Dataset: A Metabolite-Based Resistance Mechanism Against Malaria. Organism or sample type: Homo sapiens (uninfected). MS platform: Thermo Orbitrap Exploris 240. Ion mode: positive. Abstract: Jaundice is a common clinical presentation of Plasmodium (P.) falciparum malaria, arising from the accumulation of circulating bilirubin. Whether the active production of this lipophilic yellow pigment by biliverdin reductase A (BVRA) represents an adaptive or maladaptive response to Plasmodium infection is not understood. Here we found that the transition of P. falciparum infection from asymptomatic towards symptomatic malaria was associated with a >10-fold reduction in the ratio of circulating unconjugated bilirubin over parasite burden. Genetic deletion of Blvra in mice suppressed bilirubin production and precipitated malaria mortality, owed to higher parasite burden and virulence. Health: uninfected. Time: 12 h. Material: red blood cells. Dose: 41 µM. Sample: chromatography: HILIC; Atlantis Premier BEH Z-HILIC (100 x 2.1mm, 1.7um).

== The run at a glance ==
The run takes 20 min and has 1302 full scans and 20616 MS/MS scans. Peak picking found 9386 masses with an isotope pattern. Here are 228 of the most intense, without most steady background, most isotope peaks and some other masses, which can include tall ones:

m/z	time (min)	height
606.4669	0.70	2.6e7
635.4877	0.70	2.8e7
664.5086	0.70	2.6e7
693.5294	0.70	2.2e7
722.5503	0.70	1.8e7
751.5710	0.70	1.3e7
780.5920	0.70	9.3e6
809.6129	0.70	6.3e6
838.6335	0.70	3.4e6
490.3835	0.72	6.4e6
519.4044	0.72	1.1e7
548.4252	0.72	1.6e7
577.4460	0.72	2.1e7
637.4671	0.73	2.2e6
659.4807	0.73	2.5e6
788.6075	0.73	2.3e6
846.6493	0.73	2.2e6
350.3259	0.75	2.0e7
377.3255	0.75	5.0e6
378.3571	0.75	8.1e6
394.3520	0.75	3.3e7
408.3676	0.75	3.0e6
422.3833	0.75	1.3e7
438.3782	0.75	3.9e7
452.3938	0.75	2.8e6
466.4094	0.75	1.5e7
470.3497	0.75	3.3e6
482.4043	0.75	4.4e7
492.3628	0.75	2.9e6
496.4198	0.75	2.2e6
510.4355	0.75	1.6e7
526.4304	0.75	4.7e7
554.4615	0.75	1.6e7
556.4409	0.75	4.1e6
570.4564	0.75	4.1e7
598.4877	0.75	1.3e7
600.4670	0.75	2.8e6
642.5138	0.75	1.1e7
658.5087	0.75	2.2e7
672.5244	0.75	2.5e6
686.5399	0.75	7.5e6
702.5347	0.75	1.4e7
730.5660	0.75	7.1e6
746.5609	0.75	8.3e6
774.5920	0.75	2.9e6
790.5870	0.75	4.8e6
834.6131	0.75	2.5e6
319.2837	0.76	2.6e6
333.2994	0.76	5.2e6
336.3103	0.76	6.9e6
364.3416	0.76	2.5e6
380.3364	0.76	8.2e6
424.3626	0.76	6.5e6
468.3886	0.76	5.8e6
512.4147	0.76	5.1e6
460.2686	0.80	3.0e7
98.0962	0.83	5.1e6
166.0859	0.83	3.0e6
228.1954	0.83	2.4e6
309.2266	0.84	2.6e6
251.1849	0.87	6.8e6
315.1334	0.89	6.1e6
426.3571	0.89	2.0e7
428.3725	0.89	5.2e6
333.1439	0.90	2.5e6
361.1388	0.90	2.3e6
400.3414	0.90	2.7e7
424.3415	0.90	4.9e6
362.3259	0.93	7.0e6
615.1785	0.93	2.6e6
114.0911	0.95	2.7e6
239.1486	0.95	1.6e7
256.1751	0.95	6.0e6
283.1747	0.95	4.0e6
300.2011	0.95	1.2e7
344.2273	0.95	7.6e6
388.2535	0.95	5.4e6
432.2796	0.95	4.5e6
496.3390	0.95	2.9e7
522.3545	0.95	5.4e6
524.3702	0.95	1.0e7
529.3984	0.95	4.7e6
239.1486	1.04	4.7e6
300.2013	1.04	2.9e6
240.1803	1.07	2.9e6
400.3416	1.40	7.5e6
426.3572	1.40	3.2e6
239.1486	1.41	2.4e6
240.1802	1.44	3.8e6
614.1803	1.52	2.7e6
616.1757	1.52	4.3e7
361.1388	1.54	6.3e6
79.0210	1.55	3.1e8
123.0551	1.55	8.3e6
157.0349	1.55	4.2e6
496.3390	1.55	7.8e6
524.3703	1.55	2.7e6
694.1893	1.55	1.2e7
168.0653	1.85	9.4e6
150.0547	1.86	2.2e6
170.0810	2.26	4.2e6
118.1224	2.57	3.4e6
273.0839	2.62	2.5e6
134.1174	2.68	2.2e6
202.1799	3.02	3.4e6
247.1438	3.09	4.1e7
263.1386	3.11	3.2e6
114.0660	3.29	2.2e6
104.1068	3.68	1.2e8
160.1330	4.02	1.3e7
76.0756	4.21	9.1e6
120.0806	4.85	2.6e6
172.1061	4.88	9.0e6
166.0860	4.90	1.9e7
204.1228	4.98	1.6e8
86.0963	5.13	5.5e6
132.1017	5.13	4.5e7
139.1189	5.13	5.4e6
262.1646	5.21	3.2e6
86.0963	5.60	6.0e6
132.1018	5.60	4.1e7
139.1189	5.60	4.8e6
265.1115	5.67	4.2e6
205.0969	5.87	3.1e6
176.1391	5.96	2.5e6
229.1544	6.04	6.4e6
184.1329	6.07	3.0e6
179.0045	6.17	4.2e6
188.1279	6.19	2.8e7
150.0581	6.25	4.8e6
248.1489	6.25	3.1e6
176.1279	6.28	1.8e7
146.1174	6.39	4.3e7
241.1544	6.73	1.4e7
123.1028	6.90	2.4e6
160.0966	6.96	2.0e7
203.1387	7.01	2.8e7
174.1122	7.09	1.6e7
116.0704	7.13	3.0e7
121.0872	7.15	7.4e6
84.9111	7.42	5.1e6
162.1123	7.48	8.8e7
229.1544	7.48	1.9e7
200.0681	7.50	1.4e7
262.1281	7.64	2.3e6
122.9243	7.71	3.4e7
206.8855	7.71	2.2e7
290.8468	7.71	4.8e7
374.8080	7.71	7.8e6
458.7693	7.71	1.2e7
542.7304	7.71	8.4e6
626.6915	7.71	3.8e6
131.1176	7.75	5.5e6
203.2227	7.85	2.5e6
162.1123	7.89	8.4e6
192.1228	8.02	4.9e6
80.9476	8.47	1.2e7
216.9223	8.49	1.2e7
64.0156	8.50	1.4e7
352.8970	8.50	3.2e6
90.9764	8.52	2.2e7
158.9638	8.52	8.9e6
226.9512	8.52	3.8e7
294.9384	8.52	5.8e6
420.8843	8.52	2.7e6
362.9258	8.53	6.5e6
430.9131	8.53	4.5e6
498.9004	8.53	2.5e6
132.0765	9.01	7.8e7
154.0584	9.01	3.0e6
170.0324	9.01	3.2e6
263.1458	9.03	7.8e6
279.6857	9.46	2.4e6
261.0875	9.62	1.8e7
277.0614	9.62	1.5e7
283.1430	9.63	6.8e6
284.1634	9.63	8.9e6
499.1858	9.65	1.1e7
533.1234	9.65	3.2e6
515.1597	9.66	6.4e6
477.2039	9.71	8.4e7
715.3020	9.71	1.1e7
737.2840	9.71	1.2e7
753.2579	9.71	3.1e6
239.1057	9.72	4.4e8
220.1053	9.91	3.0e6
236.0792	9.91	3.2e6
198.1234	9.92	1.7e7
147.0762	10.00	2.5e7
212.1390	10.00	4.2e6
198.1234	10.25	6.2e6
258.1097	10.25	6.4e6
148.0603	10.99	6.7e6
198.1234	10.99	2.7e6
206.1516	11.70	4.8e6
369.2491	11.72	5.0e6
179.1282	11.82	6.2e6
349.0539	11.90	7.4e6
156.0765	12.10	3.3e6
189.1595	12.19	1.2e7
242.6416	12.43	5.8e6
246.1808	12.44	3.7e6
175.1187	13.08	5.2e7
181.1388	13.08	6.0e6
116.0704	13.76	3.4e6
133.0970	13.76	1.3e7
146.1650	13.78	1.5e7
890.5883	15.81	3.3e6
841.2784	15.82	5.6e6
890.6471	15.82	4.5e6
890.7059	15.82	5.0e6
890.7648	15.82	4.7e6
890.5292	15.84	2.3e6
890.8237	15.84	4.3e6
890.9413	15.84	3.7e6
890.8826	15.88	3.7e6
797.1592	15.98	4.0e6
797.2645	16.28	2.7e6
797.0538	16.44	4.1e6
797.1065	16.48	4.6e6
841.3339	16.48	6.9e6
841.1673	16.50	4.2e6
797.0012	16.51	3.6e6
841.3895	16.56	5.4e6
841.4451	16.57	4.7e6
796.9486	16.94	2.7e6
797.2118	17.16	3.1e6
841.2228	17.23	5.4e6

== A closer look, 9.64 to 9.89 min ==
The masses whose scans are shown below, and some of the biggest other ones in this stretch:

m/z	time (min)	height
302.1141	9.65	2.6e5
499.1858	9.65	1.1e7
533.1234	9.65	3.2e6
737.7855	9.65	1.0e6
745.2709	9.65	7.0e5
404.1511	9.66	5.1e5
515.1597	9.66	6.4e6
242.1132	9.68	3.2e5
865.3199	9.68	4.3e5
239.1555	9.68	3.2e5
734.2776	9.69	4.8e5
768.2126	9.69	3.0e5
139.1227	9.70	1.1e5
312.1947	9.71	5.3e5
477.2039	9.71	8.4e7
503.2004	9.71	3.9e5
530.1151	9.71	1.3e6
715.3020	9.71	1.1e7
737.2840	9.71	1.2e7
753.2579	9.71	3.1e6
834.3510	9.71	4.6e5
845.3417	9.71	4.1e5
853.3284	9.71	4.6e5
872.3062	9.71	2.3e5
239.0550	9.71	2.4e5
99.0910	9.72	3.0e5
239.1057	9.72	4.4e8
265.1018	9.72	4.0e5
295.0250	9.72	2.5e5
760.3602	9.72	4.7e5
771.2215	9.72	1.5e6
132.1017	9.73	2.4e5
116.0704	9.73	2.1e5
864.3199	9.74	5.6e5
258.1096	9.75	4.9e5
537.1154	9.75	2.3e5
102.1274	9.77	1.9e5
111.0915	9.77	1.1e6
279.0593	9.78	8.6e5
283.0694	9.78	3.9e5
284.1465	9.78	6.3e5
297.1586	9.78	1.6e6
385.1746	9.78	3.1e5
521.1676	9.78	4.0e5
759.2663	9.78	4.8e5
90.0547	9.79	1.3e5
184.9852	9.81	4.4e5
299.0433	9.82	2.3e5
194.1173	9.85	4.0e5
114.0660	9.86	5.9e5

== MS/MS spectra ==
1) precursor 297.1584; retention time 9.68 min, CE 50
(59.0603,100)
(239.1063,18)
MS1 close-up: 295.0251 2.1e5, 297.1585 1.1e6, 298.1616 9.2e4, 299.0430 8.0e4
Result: Best ion formula, uncertain: C18H21N2O2+. A better scan would help confirm this.
Peaks:
  239.1063: C16H15O2+
  59.0603: C2H7N2+

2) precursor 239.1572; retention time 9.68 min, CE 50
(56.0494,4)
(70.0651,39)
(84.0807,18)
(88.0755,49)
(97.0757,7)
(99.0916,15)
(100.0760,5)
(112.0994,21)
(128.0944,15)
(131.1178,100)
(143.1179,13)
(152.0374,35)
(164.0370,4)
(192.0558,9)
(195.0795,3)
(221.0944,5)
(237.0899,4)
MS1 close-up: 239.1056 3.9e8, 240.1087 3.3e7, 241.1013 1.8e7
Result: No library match. No confident formula. Small ions: 99.0916 C5H11N2+, 97.0757 C5H9N2+, 84.0807 C5H10N+, 70.0651 C4H8N+. Commonly read as 84.0807 (lysine or pipecolate immonium), 70.0651 (proline immonium), though other structures fit. The spectrum may be mixed.

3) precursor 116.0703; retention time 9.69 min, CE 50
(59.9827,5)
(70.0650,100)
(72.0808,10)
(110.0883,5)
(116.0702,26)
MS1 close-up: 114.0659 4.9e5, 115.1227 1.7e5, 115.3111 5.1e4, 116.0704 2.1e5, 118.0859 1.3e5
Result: Ion C5H10NO2+, likely [M+H]+ of C5H9NO2; structure open.
Candidates for C5H9NO2 [M+H]+, with the chance of each:
  Proline, O=C(O)C1CCCN1, p=0.37
  Allylglycine, C=CCC(N)C(=O)O, p=0.04
  other, p=0.59
Peaks:
  116.0702: C5H10NO2+ (precursor)
  72.0808: C4H10N+
  70.0650: C4H8N+

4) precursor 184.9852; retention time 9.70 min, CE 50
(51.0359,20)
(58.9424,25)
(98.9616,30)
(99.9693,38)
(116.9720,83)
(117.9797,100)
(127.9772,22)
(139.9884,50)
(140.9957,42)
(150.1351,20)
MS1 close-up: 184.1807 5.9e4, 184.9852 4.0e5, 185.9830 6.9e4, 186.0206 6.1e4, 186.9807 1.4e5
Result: Likely inorganic or metal-containing ion.

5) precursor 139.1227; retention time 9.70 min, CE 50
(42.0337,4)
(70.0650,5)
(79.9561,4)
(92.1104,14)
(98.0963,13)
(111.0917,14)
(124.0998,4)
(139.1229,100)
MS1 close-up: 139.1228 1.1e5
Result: Ion formula C8H15N2+; adduct and structure open.
Peaks:
  139.1229: C8H15N2+ (precursor)
  111.0917: C6H11N2+
  98.0963: C6H12N+
  70.0650: C4H8N+
  42.0337: C2H4N+

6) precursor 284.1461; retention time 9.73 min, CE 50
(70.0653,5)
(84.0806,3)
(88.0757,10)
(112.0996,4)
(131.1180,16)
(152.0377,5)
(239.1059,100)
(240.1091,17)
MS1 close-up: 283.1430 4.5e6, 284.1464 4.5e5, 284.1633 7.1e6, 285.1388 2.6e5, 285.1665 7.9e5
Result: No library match. No confident formula. Small ions: 88.0757 C4H10NO+, 70.0653 C4H8N+. The spectrum may be mixed.

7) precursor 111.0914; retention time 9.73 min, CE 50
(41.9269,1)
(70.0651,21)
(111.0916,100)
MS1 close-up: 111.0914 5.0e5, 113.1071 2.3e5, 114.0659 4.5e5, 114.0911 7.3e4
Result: Ion formula C6H11N2+; adduct and structure open. A better scan would help confirm this.
Peaks:
  111.0916: C6H11N2+ (precursor)
  70.0651: C4H8N+

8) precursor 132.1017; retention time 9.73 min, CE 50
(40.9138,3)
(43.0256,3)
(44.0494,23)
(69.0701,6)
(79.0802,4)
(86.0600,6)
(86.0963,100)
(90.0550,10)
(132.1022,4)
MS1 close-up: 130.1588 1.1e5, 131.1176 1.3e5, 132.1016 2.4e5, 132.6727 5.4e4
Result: Likely Leucine, CC(C)CC(N)C(=O)O or a close isomer (C6H13NO2, [M+H]+).
Peaks:
  132.1022: C6H14NO2+ (precursor)
  90.0550: C3H8NO2+
  86.0963: C5H12N+
  86.0600: C4H8NO+
  69.0701: C5H9+
  44.0494: C2H6N+

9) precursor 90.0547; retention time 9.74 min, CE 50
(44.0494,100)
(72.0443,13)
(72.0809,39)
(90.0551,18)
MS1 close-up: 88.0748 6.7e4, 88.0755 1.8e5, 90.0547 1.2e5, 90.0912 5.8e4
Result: Ion C3H8NO2+, likely [M+H]+ of C3H7NO2; structure open.
Candidates for C3H7NO2 [M+H]+, with the chance of each:
  beta-Alanine, NCCC(=O)O, p=0.34
  other, p=0.66
Peaks:
  90.0551: C3H8NO2+ (precursor)
  72.0443: C3H6NO+
  44.0494: C2H6N+

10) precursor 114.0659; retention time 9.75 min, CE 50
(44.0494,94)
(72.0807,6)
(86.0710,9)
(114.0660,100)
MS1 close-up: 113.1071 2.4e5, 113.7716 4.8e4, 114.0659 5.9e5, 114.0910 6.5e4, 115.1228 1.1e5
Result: Likely Creatinine, CN1CC(=O)NC1=N (C4H7N3O, [M+H]+). Likely class: Carboxylic acids and derivatives.
Candidates for C4H7N3O [M+H]+, with the chance of each:
  Creatinine, CN1CC(=O)NC1=N, p=0.87
  other, p=0.13
Peaks:
  114.0660: C4H8N3O+ (precursor)
  86.0710: C3H8N3+
  44.0494: C2H6N+

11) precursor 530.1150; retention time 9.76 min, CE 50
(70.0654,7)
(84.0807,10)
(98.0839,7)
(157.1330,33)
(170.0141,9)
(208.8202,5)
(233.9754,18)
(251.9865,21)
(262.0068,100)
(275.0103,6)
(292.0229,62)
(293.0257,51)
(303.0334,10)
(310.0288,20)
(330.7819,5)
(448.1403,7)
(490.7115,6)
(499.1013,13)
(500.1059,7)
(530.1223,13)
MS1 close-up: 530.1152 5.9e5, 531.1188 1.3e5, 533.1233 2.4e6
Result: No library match. No confident formula. Small ions: 157.1330 C8H17N2O+, 84.0807 C5H10N+, 70.0654 C4H8N+.

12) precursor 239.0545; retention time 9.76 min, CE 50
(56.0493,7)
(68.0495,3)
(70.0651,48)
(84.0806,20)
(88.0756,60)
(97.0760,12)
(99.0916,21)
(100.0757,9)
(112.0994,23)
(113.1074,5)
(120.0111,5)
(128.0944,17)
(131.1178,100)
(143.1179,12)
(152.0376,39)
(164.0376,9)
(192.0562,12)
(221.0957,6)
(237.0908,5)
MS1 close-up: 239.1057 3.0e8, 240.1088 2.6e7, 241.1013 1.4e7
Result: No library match. No confident formula. Small ions: 88.0756 C4H10NO+, 56.0493 C3H6N+. The spectrum may be mixed.

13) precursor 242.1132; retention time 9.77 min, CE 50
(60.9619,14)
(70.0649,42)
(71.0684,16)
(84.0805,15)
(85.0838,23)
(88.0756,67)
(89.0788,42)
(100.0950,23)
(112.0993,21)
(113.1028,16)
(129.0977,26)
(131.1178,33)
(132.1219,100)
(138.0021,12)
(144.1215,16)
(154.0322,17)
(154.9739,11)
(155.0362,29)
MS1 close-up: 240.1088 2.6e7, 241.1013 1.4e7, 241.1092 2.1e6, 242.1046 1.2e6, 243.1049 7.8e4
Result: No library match. No confident formula. Small ions: 131.1178 C6H15N2O+, 88.0756 C4H10NO+, 84.0805 C5H10N+, 70.0649 C4H8N+. Commonly read as 70.0649 (proline immonium), though other structures fit. The spectrum may be mixed.

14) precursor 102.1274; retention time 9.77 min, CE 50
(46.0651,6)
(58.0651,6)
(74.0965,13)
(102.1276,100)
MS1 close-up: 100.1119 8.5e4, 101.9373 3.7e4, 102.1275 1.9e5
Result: Likely Triethylamine, CCN(CC)CC (C6H15N, [M+H]+). Likely class: Organonitrogen compounds.
Candidates for C6H15N [M+H]+, with the chance of each:
  Triethylamine, CCN(CC)CC, p=0.71
  other, p=0.29
Peaks:
  102.1276: C6H16N+ (precursor)
  74.0965: C4H12N+
  58.0651: C3H8N+
  46.0651: C2H8N+

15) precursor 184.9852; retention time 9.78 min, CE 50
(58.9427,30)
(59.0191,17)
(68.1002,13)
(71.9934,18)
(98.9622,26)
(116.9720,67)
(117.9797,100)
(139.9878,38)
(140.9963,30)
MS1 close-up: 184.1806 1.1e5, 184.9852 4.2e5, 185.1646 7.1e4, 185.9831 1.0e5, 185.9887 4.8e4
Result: Likely inorganic or metal-containing ion.

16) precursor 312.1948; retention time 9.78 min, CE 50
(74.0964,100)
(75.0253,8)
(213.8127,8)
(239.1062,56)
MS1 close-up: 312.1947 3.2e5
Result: Ion C20H26NO2+, likely [M+H]+ of C20H25NO2; structure open. A better scan would help confirm this.
Candidates for C20H25NO2 [M+H]+, with the chance of each:
  Adiphenine, CCN(CC)CCOC(=O)C(c1ccccc1)c1ccccc1, p=0.39
  other, p=0.61
Peaks:
  239.1062: C16H15O2+
  74.0964: C4H12N+

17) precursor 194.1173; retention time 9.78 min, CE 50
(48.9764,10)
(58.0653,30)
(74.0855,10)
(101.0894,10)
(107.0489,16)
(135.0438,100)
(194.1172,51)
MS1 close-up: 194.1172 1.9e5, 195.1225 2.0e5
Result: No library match. No confident formula. Precursor loses C3H9N to 135.0438. Small ions: 107.0489 C7H7O+, 58.0653 C3H8N+.

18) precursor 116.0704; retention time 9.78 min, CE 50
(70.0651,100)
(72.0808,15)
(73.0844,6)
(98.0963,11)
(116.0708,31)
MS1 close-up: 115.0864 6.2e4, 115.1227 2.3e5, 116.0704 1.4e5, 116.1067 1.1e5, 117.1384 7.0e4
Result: Best structure, with high confidence: Proline, O=C(O)C1CCCN1 (C5H9NO2, [M+H]+).
Candidates for C5H9NO2 [M+H]+, with the chance of each:
  Proline, O=C(O)C1CCCN1, p=0.95
  other, p=0.05
Peaks:
  116.0708: C5H10NO2+ (precursor)
  72.0808: C4H10N+
  70.0651: C4H8N+ pyrrolinium (proline/pyrrolidine immonium)

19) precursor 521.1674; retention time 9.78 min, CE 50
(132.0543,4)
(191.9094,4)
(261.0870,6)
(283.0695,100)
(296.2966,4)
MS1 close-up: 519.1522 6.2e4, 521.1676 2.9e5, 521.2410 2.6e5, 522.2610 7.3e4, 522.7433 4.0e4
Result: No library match. Candidate ion formulas, none certain: C29H26N2NaO6+, score 0.26.

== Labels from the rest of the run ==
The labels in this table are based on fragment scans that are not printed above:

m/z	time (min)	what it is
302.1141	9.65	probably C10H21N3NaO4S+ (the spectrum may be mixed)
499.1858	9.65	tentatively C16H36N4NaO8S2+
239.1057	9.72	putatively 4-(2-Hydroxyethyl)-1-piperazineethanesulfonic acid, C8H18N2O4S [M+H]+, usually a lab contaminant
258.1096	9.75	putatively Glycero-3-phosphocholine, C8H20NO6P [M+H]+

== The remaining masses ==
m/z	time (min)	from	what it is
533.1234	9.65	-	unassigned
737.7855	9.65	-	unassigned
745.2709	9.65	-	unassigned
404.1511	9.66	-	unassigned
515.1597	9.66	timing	probably [M+K]+ of the molecule that gives 499.1858 (tentatively C16H36N4O8S2)
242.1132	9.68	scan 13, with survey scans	probably an isotope peak of 239.1057
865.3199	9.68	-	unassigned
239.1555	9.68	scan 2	unassigned
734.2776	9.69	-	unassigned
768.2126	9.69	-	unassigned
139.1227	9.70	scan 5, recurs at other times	C8H15N2+ (perhaps background, or a peak's tail)
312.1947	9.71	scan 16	probably C20H25NO2 [M+H]+
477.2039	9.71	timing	probably [2M+H]+ of the molecule that gives 239.1057 (C8H18N2O4S), usually a lab contaminant
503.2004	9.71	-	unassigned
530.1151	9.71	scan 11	unassigned
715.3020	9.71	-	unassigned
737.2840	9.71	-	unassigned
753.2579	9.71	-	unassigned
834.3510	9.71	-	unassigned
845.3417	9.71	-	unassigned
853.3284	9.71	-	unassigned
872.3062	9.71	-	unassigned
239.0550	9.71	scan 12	unassigned
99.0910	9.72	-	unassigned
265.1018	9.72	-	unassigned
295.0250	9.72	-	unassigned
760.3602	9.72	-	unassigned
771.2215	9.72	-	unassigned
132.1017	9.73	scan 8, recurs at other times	likely Leucine or an isomer, C6H13NO2 [M+H]+ (perhaps background, or a peak's tail)
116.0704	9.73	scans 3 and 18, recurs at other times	Proline, C5H9NO2 [M+H]+ (perhaps background, or a peak's tail)
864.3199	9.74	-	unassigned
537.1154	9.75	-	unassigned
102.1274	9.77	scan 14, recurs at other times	likely Triethylamine, C6H15N [M+H]+, usually a lab contaminant (perhaps background, or a peak's tail)
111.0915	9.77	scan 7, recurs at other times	probably C6H11N2+ (perhaps background, or a peak's tail)
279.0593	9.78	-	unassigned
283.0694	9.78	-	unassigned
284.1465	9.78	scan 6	unassigned
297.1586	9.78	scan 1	tentatively C18H21N2O2+
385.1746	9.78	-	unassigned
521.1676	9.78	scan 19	unassigned
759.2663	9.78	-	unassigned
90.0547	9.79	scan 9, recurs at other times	probably C3H7NO2 [M+H]+ (perhaps background, or a peak's tail)
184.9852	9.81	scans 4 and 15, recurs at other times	probably an inorganic or metal-containing ion (perhaps background, or a peak's tail)
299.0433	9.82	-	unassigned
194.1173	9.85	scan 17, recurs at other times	unassigned (perhaps background, or a peak's tail)
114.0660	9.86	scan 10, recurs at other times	likely Creatinine, C4H7N3O [M+H]+ (perhaps background, or a peak's tail)

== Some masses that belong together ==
- At 9.65 min, 2 masses probably come from one molecule, C16H36N4O8S2: 499.1858 [M+Na]+ and 515.1597 [M+K]+.
- At 9.72 min, 2 masses probably come from one molecule, putatively 4-(2-Hydroxyethyl)-1-piperazineethanesulfonic acid (C8H18N2O4S), usually a lab contaminant: 239.1057 [M+H]+ and 477.2039 [2M+H]+.